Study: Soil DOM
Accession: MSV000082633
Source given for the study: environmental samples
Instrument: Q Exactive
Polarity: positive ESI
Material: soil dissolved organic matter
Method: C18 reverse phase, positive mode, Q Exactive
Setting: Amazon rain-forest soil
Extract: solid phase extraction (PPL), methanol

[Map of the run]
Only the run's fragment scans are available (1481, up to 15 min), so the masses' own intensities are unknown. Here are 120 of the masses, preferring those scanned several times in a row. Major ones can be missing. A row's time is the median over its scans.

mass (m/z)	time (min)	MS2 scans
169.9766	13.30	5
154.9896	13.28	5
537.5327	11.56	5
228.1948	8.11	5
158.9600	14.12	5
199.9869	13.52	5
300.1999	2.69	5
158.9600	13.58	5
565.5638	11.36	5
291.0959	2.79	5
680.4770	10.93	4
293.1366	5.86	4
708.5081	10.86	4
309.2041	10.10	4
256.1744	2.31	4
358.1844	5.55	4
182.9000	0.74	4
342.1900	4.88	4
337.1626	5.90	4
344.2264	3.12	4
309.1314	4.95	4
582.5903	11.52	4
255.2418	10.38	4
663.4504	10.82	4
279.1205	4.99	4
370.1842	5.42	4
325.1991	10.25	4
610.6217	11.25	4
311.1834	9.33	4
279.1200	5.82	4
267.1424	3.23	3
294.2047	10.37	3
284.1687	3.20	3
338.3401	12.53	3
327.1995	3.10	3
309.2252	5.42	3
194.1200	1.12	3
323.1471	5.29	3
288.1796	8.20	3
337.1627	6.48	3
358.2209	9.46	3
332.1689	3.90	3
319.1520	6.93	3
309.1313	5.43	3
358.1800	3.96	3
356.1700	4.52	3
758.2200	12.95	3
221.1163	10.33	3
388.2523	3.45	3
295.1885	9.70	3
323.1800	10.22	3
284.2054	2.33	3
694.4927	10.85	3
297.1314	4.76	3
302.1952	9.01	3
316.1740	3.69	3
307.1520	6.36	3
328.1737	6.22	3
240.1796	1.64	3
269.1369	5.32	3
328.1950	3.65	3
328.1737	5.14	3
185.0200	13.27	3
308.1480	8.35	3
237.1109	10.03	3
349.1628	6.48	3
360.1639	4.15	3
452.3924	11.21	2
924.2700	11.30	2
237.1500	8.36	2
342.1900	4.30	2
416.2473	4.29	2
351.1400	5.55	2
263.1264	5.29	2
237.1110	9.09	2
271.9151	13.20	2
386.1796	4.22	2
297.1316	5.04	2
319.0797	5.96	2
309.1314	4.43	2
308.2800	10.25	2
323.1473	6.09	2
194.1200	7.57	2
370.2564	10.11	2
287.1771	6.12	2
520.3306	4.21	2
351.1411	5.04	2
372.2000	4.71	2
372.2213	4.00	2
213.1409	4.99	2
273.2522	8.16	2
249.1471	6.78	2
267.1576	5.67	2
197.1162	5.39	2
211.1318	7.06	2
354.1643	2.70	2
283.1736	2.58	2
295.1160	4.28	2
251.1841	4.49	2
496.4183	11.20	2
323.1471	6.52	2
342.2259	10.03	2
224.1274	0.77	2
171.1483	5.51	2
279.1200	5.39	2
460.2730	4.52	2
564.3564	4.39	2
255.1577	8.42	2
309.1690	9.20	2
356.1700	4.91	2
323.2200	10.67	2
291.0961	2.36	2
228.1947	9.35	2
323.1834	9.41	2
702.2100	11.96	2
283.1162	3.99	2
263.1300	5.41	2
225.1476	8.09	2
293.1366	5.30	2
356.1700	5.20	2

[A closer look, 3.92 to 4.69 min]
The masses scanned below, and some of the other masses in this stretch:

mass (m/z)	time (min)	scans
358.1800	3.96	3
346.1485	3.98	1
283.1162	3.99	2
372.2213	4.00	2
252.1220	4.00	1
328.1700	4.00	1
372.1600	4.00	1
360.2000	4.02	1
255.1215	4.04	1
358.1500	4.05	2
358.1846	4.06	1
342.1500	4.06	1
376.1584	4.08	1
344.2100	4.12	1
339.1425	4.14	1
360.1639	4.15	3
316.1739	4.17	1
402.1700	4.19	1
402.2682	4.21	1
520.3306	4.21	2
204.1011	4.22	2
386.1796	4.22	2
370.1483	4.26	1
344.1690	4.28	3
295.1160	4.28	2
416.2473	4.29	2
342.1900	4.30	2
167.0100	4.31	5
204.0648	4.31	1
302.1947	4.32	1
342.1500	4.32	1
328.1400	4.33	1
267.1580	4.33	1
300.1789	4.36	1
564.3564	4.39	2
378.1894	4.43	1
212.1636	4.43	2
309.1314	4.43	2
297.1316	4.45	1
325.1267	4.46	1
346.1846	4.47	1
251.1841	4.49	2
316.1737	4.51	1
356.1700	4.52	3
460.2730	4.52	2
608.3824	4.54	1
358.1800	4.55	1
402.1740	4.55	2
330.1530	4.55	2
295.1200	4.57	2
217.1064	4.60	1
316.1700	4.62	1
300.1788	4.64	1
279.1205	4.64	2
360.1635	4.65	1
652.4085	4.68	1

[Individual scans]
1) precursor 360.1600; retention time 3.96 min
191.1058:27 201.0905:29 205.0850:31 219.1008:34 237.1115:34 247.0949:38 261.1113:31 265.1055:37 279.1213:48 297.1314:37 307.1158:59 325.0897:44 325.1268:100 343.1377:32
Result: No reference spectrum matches. No formula scored well.

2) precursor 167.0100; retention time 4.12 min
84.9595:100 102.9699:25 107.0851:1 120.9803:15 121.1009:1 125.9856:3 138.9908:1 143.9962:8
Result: Likely calcium adduct ion: CaC3H8N2O2Na+. (p = 0.86)

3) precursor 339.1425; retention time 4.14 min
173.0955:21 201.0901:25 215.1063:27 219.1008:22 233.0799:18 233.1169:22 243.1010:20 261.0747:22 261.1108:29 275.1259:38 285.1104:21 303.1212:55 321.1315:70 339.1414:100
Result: C17H23O7+; most likely C17H22O7 as [M+H]+. No structure assigned. (p = 0.92).
Peak assignments: 339.1414 = precursor | 321.1315 = C17H21O6+ (loss of H2O) | 303.1212 = C17H19O5+ (loss of 2 H2O) | 285.1104 = C17H17O4+ (loss of 3 H2O) | 275.1259 = C16H19O4+ (loss of CH2O2 + H2O) | 261.1108 = C15H17O4+ (loss of C2H6O3) | 261.0747 = C14H13O5+ | 243.1010 = C15H15O3+ | 233.1169 = C14H17O3+ | 233.0799 = C13H13O4+ | 219.1008 = C13H15O3+ | 215.1063 = C14H15O2+ | 201.0901 = C13H13O2+ | 173.0955 = C12H13O+

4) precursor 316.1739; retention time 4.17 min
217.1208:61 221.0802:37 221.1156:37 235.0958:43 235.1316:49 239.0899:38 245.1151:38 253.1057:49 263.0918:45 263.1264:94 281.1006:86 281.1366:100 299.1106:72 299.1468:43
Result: C15H26NO6+; most likely C15H22O6 as [M+NH4]+. No structure assigned. (p = 0.98).
Peak assignments: 299.1468 = C15H23O6+ (loss of NH3) | 281.1366 = C15H21O5+ (loss of H2O + NH3) | 263.1264 = C15H19O4+ (loss of 2 H2O + NH3) | 253.1057 = C13H17O5+ | 239.0899 = C12H15O5+ | 235.1316 = C14H19O3+ | 235.0958 = C13H15O4+ | 221.1156 = C13H17O3+ | 221.0802 = C12H13O4+ | 217.1208 = C14H17O2+

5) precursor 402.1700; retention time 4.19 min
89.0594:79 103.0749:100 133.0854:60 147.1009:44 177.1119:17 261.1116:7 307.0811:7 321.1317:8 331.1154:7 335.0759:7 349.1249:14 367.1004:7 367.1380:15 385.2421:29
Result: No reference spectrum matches. No formula scored well. Small ions: 147.1009 C7H15O3+, 133.0854 C6H13O3+, 103.0749 C5H11O2+, 89.0594 C4H9O2+. Commonly read as 133.0854 (polyethylene glycol unit), 89.0594 (polyethylene glycol unit), though other structures fit.

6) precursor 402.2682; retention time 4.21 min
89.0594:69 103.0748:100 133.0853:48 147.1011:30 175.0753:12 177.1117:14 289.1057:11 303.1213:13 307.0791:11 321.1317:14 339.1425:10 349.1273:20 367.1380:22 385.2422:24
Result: Tentatively COCCOCCOCCOCCOCCOCCOCCOCCO or a related isomer (C17H36O9, [M+NH4]+). (p = 0.52).
Chance of each structure for C17H36O9 [M+NH4]+: COCCOCCOCCOCCOCCOCCOCCOCCO (0.35) | something else (0.65)
Peak assignments: 385.2422 = C17H37O9+ (loss of NH3) | 177.1117 = C8H17O4+ | 175.0753 = C11H11O2+ | 147.1011 = C7H15O3+ | 133.0853 = C6H13O3+ | 103.0748 = C5H11O2+ | 89.0594 = C4H9O2+

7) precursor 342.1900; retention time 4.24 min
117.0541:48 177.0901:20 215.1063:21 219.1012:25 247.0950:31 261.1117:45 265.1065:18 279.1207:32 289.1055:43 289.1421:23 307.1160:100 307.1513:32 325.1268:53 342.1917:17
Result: Likely calcium adduct ion: CaC11H32N3O6+. (p = 0.64)

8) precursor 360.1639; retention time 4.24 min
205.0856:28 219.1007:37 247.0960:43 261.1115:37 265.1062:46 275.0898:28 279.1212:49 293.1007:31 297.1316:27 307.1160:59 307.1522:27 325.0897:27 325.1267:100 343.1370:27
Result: C16H26NO8+; most likely C16H22O8 as [M+NH4]+. No structure assigned. (p = 0.97).
Peak assignments: 343.1370 = C16H23O8+ (loss of NH3) | 325.1267 = C16H21O7+ (loss of H2O + NH3) | 307.1160 = C16H19O6+ (loss of 2 H2O + NH3) | 297.1316 = C15H21O6+ (loss of CH5NO2) | 293.1007 = C15H17O6+ | 279.1212 = C15H19O5+ | 275.0898 = C15H15O5+ | 265.1062 = C14H17O5+ | 261.1115 = C15H17O4+ | 247.0960 = C14H15O4+ | 219.1007 = C13H15O3+

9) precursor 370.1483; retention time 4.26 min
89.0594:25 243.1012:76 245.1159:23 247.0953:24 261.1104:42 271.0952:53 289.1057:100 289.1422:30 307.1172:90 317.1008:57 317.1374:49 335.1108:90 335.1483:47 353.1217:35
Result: C17H24NO8+; most likely C17H20O8 as [M+NH4]+. No structure assigned. (p = 0.84).
Peak assignments: 353.1217 = C17H21O8+ (loss of NH3) | 335.1108 = C17H19O7+ (loss of H2O + NH3) | 317.1008 = C17H17O6+ (loss of 2 H2O + NH3) | 307.1172 = C16H19O6+ (loss of CH5NO2) | 289.1057 = C16H17O5+ | 271.0952 = C16H15O4+ | 261.1104 = C15H17O4+ | 247.0953 = C14H15O4+ | 245.1159 = C15H17O3+ | 243.1012 = C15H15O3+ | 89.0594 = C4H9O2+

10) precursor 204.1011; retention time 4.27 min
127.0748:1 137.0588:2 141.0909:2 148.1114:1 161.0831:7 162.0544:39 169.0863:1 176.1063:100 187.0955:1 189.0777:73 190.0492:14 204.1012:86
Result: Composition C12H14NO2+; not identified further. (p = 1.00).
Peak assignments: 204.1012 = precursor | 189.0777 = C11H11NO2+• | 176.1063 = C11H14NO+ (loss of CO) | 162.0544 = C9H8NO2+ (loss of C3H6)

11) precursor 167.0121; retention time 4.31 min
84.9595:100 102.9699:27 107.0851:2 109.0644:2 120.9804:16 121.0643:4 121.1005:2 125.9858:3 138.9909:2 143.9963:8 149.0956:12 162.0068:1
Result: Likely inorganic or metal-containing ion. (p = 0.80)

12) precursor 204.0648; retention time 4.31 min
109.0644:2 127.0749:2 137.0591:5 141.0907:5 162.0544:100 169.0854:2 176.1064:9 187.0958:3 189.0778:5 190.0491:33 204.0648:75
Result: C11H10NO3+; most likely C11H9NO3 as [M+H]+. No structure assigned. (p = 0.96).
Chance of each structure for C11H9NO3 [M+H]+: methyl 4-oxo-1H-quinoline-2-carboxylate, COC(=O)c1cc(=O)c2ccccc2[nH]1 (0.25) | something else (0.75)
Peak assignments: 204.0648 = precursor | 190.0491 = C10H8NO3+ (loss of CH2) | 162.0544 = C9H8NO2+ (loss of C2H2O) | 137.0591 = C8H9O2+ (loss of C3HNO)

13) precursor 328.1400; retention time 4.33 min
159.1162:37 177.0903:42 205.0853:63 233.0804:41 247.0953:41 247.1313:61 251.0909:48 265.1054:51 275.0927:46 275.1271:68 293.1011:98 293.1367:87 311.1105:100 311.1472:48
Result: Tentative composition C15H22NO7+. (p = 0.79).
Peak assignments: 311.1105 = C15H19O7+ (loss of NH3) | 293.1011 = C15H17O6+ (loss of H2O + NH3) | 265.1054 = C14H17O5+ (loss of CH5NO2) | 251.0909 = C13H15O5+ (loss of C2H7NO2) | 247.0953 = C14H15O4+ | 233.0804 = C13H13O4+ | 205.0853 = C12H13O3+ | 177.0903 = C11H13O2+ | 159.1162 = C12H15+

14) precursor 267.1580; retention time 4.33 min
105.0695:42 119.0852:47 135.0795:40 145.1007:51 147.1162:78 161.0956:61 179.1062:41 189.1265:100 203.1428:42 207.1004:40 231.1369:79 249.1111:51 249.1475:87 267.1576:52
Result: Composition C15H23O4+; not identified further. (p = 1.00).
Peak assignments: 267.1576 = precursor | 249.1475 = C15H21O3+ (loss of H2O) | 231.1369 = C15H19O2+ (loss of 2 H2O) | 207.1004 = C12H15O3+ (loss of C3H8O) | 203.1428 = C14H19O+ (loss of CH2O2 + H2O) | 189.1265 = C13H17O+ (loss of C2H6O3) | 179.1062 = C11H15O2+ (loss of C4H8O2) | 161.0956 = C11H13O+ | 147.1162 = C11H15+ | 145.1007 = C11H13+ | 135.0795 = C9H11O+ | 119.0852 = C9H11+ | 105.0695 = C8H9+

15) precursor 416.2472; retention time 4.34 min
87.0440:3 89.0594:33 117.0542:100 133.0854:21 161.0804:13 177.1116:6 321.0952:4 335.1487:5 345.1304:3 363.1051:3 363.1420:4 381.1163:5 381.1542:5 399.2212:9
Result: Tentatively COC(=O)COCCOCCOCCOCCOCCOCCOCCO or a related isomer (C17H34O10, [M+NH4]+). (p = 0.52). Class: Carboxylic acids and derivatives.
Chance of each structure for C17H34O10 [M+NH4]+: COC(=O)COCCOCCOCCOCCOCCOCCOCCO (0.38) | something else (0.62)
Peak assignments: 399.2212 = C17H35O10+ (loss of NH3) | 177.1116 = C8H17O4+ | 161.0804 = C7H13O4+ | 133.0854 = C6H13O3+ | 117.0542 = C5H9O3+ | 89.0594 = C4H9O2+

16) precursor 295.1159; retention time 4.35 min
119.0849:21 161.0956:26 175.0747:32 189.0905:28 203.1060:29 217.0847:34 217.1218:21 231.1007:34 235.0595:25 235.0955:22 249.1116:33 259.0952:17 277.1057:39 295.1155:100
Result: Composition C15H19O6+; not identified further. (p = 0.99).
Peak assignments: 295.1155 = precursor | 277.1057 = C15H17O5+ (loss of H2O) | 259.0952 = C15H15O4+ (loss of 2 H2O) | 249.1116 = C14H17O4+ (loss of CH2O2) | 235.0955 = C13H15O4+ (loss of C2H4O2) | 235.0595 = C12H11O5+ (loss of C3H8O) | 231.1007 = C14H15O3+ (loss of CH2O2 + H2O) | 217.1218 = C14H17O2+ (loss of CH2O4) | 217.0847 = C13H13O3+ (loss of C2H6O3) | 203.1060 = C13H15O2+ (loss of C2H4O4) | 189.0905 = C12H13O2+ | 175.0747 = C11H11O2+ | 161.0956 = C11H13O+ | 119.0849 = C9H11+

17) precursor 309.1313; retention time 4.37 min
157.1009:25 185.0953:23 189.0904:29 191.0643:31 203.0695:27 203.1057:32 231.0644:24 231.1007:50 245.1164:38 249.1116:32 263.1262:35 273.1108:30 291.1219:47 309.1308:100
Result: Composition C16H21O6+; not identified further. (p = 1.00).
Peak assignments: 309.1308 = precursor | 291.1219 = C16H19O5+ (loss of H2O) | 273.1108 = C16H17O4+ (loss of 2 H2O) | 263.1262 = C15H19O4+ (loss of CH2O2) | 249.1116 = C14H17O4+ (loss of C2H4O2) | 245.1164 = C15H17O3+ (loss of CH2O2 + H2O) | 231.1007 = C14H15O3+ (loss of C2H6O3) | 231.0644 = C13H11O4+ | 203.1057 = C13H15O2+ | 203.0695 = C12H11O3+ | 189.0904 = C12H13O2+ | 185.0953 = C13H13O+ | 157.1009 = C12H13+

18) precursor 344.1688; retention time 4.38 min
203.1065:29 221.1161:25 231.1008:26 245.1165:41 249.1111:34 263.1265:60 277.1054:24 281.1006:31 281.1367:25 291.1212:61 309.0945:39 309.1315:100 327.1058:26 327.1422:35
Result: C16H26NO7+; most likely C16H22O7 as [M+NH4]+. No structure assigned. (p = 0.99).
Peak assignments: 327.1422 = C16H23O7+ (loss of NH3) | 309.1315 = C16H21O6+ (loss of H2O + NH3) | 291.1212 = C16H19O5+ (loss of 2 H2O + NH3) | 281.1367 = C15H21O5+ (loss of CH5NO2) | 281.1006 = C14H17O6+ | 277.1054 = C15H17O5+ | 263.1265 = C15H19O4+ | 249.1111 = C14H17O4+ | 245.1165 = C15H17O3+ | 231.1008 = C14H15O3+ | 221.1161 = C13H17O3+ | 203.1065 = C13H15O2+

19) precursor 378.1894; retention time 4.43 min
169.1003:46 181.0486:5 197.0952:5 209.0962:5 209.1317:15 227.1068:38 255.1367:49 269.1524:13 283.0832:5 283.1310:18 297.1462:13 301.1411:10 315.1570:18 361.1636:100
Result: C20H28NO6+; most likely C20H24O6 as [M+NH4]+. No structure assigned. (p = 0.98).
Peak assignments: 361.1636 = C20H25O6+ (loss of NH3) | 315.1570 = C19H23O4+ (loss of CH5NO2) | 301.1411 = C18H21O4+ (loss of C2H7NO2) | 297.1462 = C19H21O3+ | 283.1310 = C18H19O3+ | 269.1524 = C18H21O2+ | 255.1367 = C17H19O2+ | 209.1317 = C16H17+ | 197.0952 = C14H13O+ | 181.0486 = C9H9O4+ | 169.1003 = C13H13+

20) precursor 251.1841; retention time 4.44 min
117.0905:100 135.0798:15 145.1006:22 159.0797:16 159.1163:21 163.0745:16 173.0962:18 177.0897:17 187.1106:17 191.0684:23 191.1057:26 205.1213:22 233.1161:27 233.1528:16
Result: C12H27O5+; most likely C12H26O5 as [M+H]+. No structure assigned. Much of the strong signal is not assigned to this ion.

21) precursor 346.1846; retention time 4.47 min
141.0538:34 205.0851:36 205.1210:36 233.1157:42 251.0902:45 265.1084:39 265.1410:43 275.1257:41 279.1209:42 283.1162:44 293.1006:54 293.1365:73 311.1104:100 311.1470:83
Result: C16H28NO7+; most likely C16H24O7 as [M+NH4]+. No structure assigned. (p = 0.95).
Peak assignments: 311.1470 = C16H23O6+ (loss of H2O + NH3) | 293.1365 = C16H21O5+ (loss of 2 H2O + NH3) | 283.1162 = C14H19O6+ | 279.1209 = C15H19O5+ | 275.1257 = C16H19O4+ | 251.0902 = C13H15O5+ | 233.1157 = C14H17O3+ | 205.1210 = C13H17O2+ | 141.0538 = C7H9O3+

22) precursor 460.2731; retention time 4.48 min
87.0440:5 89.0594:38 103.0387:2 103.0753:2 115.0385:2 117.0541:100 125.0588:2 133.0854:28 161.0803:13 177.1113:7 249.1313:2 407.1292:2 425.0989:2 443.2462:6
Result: [M+NH4]+ of C19H38O11, probably COC(=O)COCCOCCOCCOCCOCCOCCOCCOCCO. (p = 0.74). Class: Carboxylic acids and derivatives.
Chance of each structure for C19H38O11 [M+NH4]+: COC(=O)COCCOCCOCCOCCOCCOCCOCCOCCO (0.74) | O=C(O)CCOCCOCCOCCOCCOCCOCCOCCOCCO (0.05) | something else (0.21)
Peak assignments: 443.2462 = C19H39O11+ (loss of NH3) | 177.1113 = C8H17O4+ (*CCOCCOCCOCCO) | 161.0803 = C7H13O4+ | 133.0854 = C6H13O3+ (*CCOCCOCCO) | 117.0541 = C5H9O3+ | 89.0594 = C4H9O2+ (*CCOCCO) | 87.0440 = C4H7O2+

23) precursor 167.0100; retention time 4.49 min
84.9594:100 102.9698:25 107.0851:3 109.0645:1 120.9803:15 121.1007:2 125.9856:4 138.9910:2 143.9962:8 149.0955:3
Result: Likely calcium adduct ion: CaC3H8N2O2Na+. (p = 0.86)

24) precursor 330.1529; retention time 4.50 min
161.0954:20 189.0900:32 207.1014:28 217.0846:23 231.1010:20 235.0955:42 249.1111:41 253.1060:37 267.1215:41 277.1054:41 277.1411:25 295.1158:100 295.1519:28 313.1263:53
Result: C15H24NO7+; most likely C15H20O7 as [M+NH4]+. No structure assigned. (p = 0.96).
Peak assignments: 313.1263 = C15H21O7+ (loss of NH3) | 295.1158 = C15H19O6+ (loss of H2O + NH3) | 277.1054 = C15H17O5+ (loss of 2 H2O + NH3) | 267.1215 = C14H19O5+ (loss of CH5NO2) | 253.1060 = C13H17O5+ (loss of C2H7NO2) | 249.1111 = C14H17O4+ | 235.0955 = C13H15O4+ | 231.1010 = C14H15O3+ | 217.0846 = C13H13O3+ | 207.1014 = C12H15O3+ | 189.0900 = C12H13O2+ | 161.0954 = C11H13O+

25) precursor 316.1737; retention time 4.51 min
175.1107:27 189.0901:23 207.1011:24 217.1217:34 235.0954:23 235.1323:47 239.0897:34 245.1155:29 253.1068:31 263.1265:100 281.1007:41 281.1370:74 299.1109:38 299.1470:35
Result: C15H26NO6+; most likely C15H22O6 as [M+NH4]+. No structure assigned. (p = 0.98).
Peak assignments: 299.1470 = C15H23O6+ (loss of NH3) | 281.1370 = C15H21O5+ (loss of H2O + NH3) | 263.1265 = C15H19O4+ (loss of 2 H2O + NH3) | 253.1068 = C13H17O5+ | 245.1155 = C15H17O3+ | 239.0897 = C12H15O5+ | 235.1323 = C14H19O3+ | 235.0954 = C13H15O4+ | 217.1217 = C14H17O2+ | 207.1011 = C12H15O3+ | 189.0901 = C12H13O2+ | 175.1107 = C12H15O+

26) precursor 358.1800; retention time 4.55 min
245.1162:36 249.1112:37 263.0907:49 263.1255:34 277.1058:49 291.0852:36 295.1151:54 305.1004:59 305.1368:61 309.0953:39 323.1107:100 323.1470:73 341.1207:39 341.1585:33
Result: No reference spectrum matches. No formula scored well.

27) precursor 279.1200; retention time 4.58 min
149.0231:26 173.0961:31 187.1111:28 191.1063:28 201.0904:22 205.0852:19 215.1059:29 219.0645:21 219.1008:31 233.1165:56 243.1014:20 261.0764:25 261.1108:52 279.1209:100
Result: Composition C15H19O5+; not identified further. (p = 1.00).
Peak assignments: 279.1209 = precursor | 261.1108 = C15H17O4+ (loss of H2O) | 243.1014 = C15H15O3+ (loss of 2 H2O) | 233.1165 = C14H17O3+ (loss of CH2O2) | 219.1008 = C13H15O3+ (loss of C2H4O2) | 219.0645 = C12H11O4+ (loss of C3H8O) | 215.1059 = C14H15O2+ (loss of CH2O2 + H2O) | 205.0852 = C12H13O3+ (loss of C3H6O2) | 201.0904 = C13H13O2+ (loss of C2H6O3) | 191.1063 = C12H15O2+ (loss of C3H4O3) | 187.1111 = C13H15O+ (loss of C2H4O4) | 173.0961 = C12H13O+ | 149.0231 = C8H5O3+

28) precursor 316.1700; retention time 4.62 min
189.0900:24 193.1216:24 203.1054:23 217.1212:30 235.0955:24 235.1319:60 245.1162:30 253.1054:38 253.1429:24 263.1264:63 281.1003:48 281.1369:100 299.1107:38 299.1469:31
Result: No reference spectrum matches. No formula scored well.

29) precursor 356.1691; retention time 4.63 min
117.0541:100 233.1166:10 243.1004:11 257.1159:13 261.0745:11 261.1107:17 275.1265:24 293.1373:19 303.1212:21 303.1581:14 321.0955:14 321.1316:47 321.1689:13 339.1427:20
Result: C17H26NO7+; most likely C17H22O7 as [M+NH4]+. No structure assigned. (p = 0.96).
Peak assignments: 339.1427 = C17H23O7+ (loss of NH3) | 321.1316 = C17H21O6+ (loss of H2O + NH3) | 303.1212 = C17H19O5+ (loss of 2 H2O + NH3) | 293.1373 = C16H21O5+ (loss of CH5NO2) | 275.1265 = C16H19O4+ | 261.1107 = C15H17O4+ | 261.0745 = C14H13O5+ | 257.1159 = C16H17O3+ | 243.1004 = C15H15O3+ | 233.1166 = C14H17O3+ | 117.0541 = C5H9O3+

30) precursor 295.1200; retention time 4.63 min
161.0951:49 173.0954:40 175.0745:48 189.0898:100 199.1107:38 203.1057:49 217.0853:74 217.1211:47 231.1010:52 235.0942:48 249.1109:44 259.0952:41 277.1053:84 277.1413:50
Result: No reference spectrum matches. No formula scored well.

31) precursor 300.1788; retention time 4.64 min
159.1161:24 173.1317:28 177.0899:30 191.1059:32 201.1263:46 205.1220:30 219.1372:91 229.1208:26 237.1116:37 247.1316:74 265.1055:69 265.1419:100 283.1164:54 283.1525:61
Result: C15H26NO5+; most likely C15H22O5 as [M+NH4]+. No structure assigned. (p = 0.96).
Peak assignments: 283.1525 = C15H23O5+ (loss of NH3) | 265.1419 = C15H21O4+ (loss of H2O + NH3) | 247.1316 = C15H19O3+ (loss of 2 H2O + NH3) | 237.1116 = C13H17O4+ | 229.1208 = C15H17O2+ | 219.1372 = C14H19O2+ | 205.1220 = C13H17O2+ | 201.1263 = C14H17O+ | 191.1059 = C12H15O2+ | 173.1317 = C13H17+ | 159.1161 = C12H15+

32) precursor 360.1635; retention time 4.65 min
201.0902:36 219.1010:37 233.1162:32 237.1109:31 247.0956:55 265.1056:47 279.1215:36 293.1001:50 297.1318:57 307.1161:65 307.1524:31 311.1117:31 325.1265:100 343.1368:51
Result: C16H26NO8+; most likely C16H22O8 as [M+NH4]+. No structure assigned. (p = 0.96).
Peak assignments: 343.1368 = C16H23O8+ (loss of NH3) | 325.1265 = C16H21O7+ (loss of H2O + NH3) | 311.1117 = C15H19O7+ | 307.1161 = C16H19O6+ (loss of 2 H2O + NH3) | 297.1318 = C15H21O6+ (loss of CH5NO2) | 293.1001 = C15H17O6+ | 279.1215 = C15H19O5+ | 265.1056 = C14H17O5+ | 247.0956 = C14H15O4+ | 237.1109 = C13H17O4+ | 233.1162 = C14H17O3+ | 219.1010 = C13H15O3+ | 201.0902 = C13H13O2+

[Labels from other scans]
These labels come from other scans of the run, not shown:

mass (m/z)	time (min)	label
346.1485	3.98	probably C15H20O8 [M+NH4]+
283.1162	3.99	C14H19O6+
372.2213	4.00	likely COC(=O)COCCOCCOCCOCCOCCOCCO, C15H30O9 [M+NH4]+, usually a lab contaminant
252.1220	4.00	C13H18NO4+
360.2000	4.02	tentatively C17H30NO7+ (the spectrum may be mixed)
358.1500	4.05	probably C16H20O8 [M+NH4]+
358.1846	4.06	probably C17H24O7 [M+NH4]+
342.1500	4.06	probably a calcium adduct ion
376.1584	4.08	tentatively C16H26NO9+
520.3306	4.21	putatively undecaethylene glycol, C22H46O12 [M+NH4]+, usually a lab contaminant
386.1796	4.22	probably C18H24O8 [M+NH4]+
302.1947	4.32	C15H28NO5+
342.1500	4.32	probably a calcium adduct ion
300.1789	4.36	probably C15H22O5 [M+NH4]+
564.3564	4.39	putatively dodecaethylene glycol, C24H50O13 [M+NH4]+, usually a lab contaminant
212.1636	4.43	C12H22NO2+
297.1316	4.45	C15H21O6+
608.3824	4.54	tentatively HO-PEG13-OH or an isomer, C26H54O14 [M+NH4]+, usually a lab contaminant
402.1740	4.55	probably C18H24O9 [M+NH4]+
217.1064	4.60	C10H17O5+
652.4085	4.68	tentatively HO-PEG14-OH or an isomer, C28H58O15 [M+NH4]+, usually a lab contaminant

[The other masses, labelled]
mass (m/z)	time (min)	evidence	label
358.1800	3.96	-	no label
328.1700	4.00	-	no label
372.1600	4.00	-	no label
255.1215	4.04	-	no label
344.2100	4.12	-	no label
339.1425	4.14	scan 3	probably C17H22O7 [M+H]+
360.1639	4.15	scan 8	probably C16H22O8 [M+NH4]+
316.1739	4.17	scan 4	probably C15H22O6 [M+NH4]+
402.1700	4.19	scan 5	no label
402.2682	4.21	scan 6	tentatively COCCOCCOCCOCCOCCOCCOCCOCCO or an isomer, C17H36O9 [M+NH4]+, usually a lab contaminant
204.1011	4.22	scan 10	C12H14NO2+
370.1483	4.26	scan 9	probably C17H20O8 [M+NH4]+
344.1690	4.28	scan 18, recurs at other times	probably C16H22O7 [M+NH4]+ (perhaps background, or a peak's tail)
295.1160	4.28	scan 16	C15H19O6+
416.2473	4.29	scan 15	tentatively COC(=O)COCCOCCOCCOCCOCCOCCOCCO or an isomer, C17H34O10 [M+NH4]+, usually a lab contaminant
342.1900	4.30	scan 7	probably a calcium adduct ion
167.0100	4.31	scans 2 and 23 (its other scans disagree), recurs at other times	probably a calcium adduct ion (perhaps background, or a peak's tail)
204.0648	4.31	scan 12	probably C11H9NO3 [M+H]+
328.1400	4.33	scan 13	tentatively C15H22NO7+
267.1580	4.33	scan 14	C15H23O4+
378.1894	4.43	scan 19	probably C20H24O6 [M+NH4]+
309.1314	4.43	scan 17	C16H21O6+
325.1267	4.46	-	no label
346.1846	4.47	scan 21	probably C16H24O7 [M+NH4]+
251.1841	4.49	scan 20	probably C12H26O5 [M+H]+ (the spectrum may be mixed)
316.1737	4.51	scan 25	probably C15H22O6 [M+NH4]+
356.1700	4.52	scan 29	probably C17H22O7 [M+NH4]+
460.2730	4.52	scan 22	likely COC(=O)COCCOCCOCCOCCOCCOCCOCCOCCO, C19H38O11 [M+NH4]+, usually a lab contaminant
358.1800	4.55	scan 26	no label
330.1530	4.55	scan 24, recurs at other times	probably C15H20O7 [M+NH4]+ (perhaps background, or a peak's tail)
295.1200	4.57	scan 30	no label
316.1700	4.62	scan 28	no label
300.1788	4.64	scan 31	probably C15H22O5 [M+NH4]+
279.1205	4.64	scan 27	C15H19O5+
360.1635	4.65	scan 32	probably C16H22O8 [M+NH4]+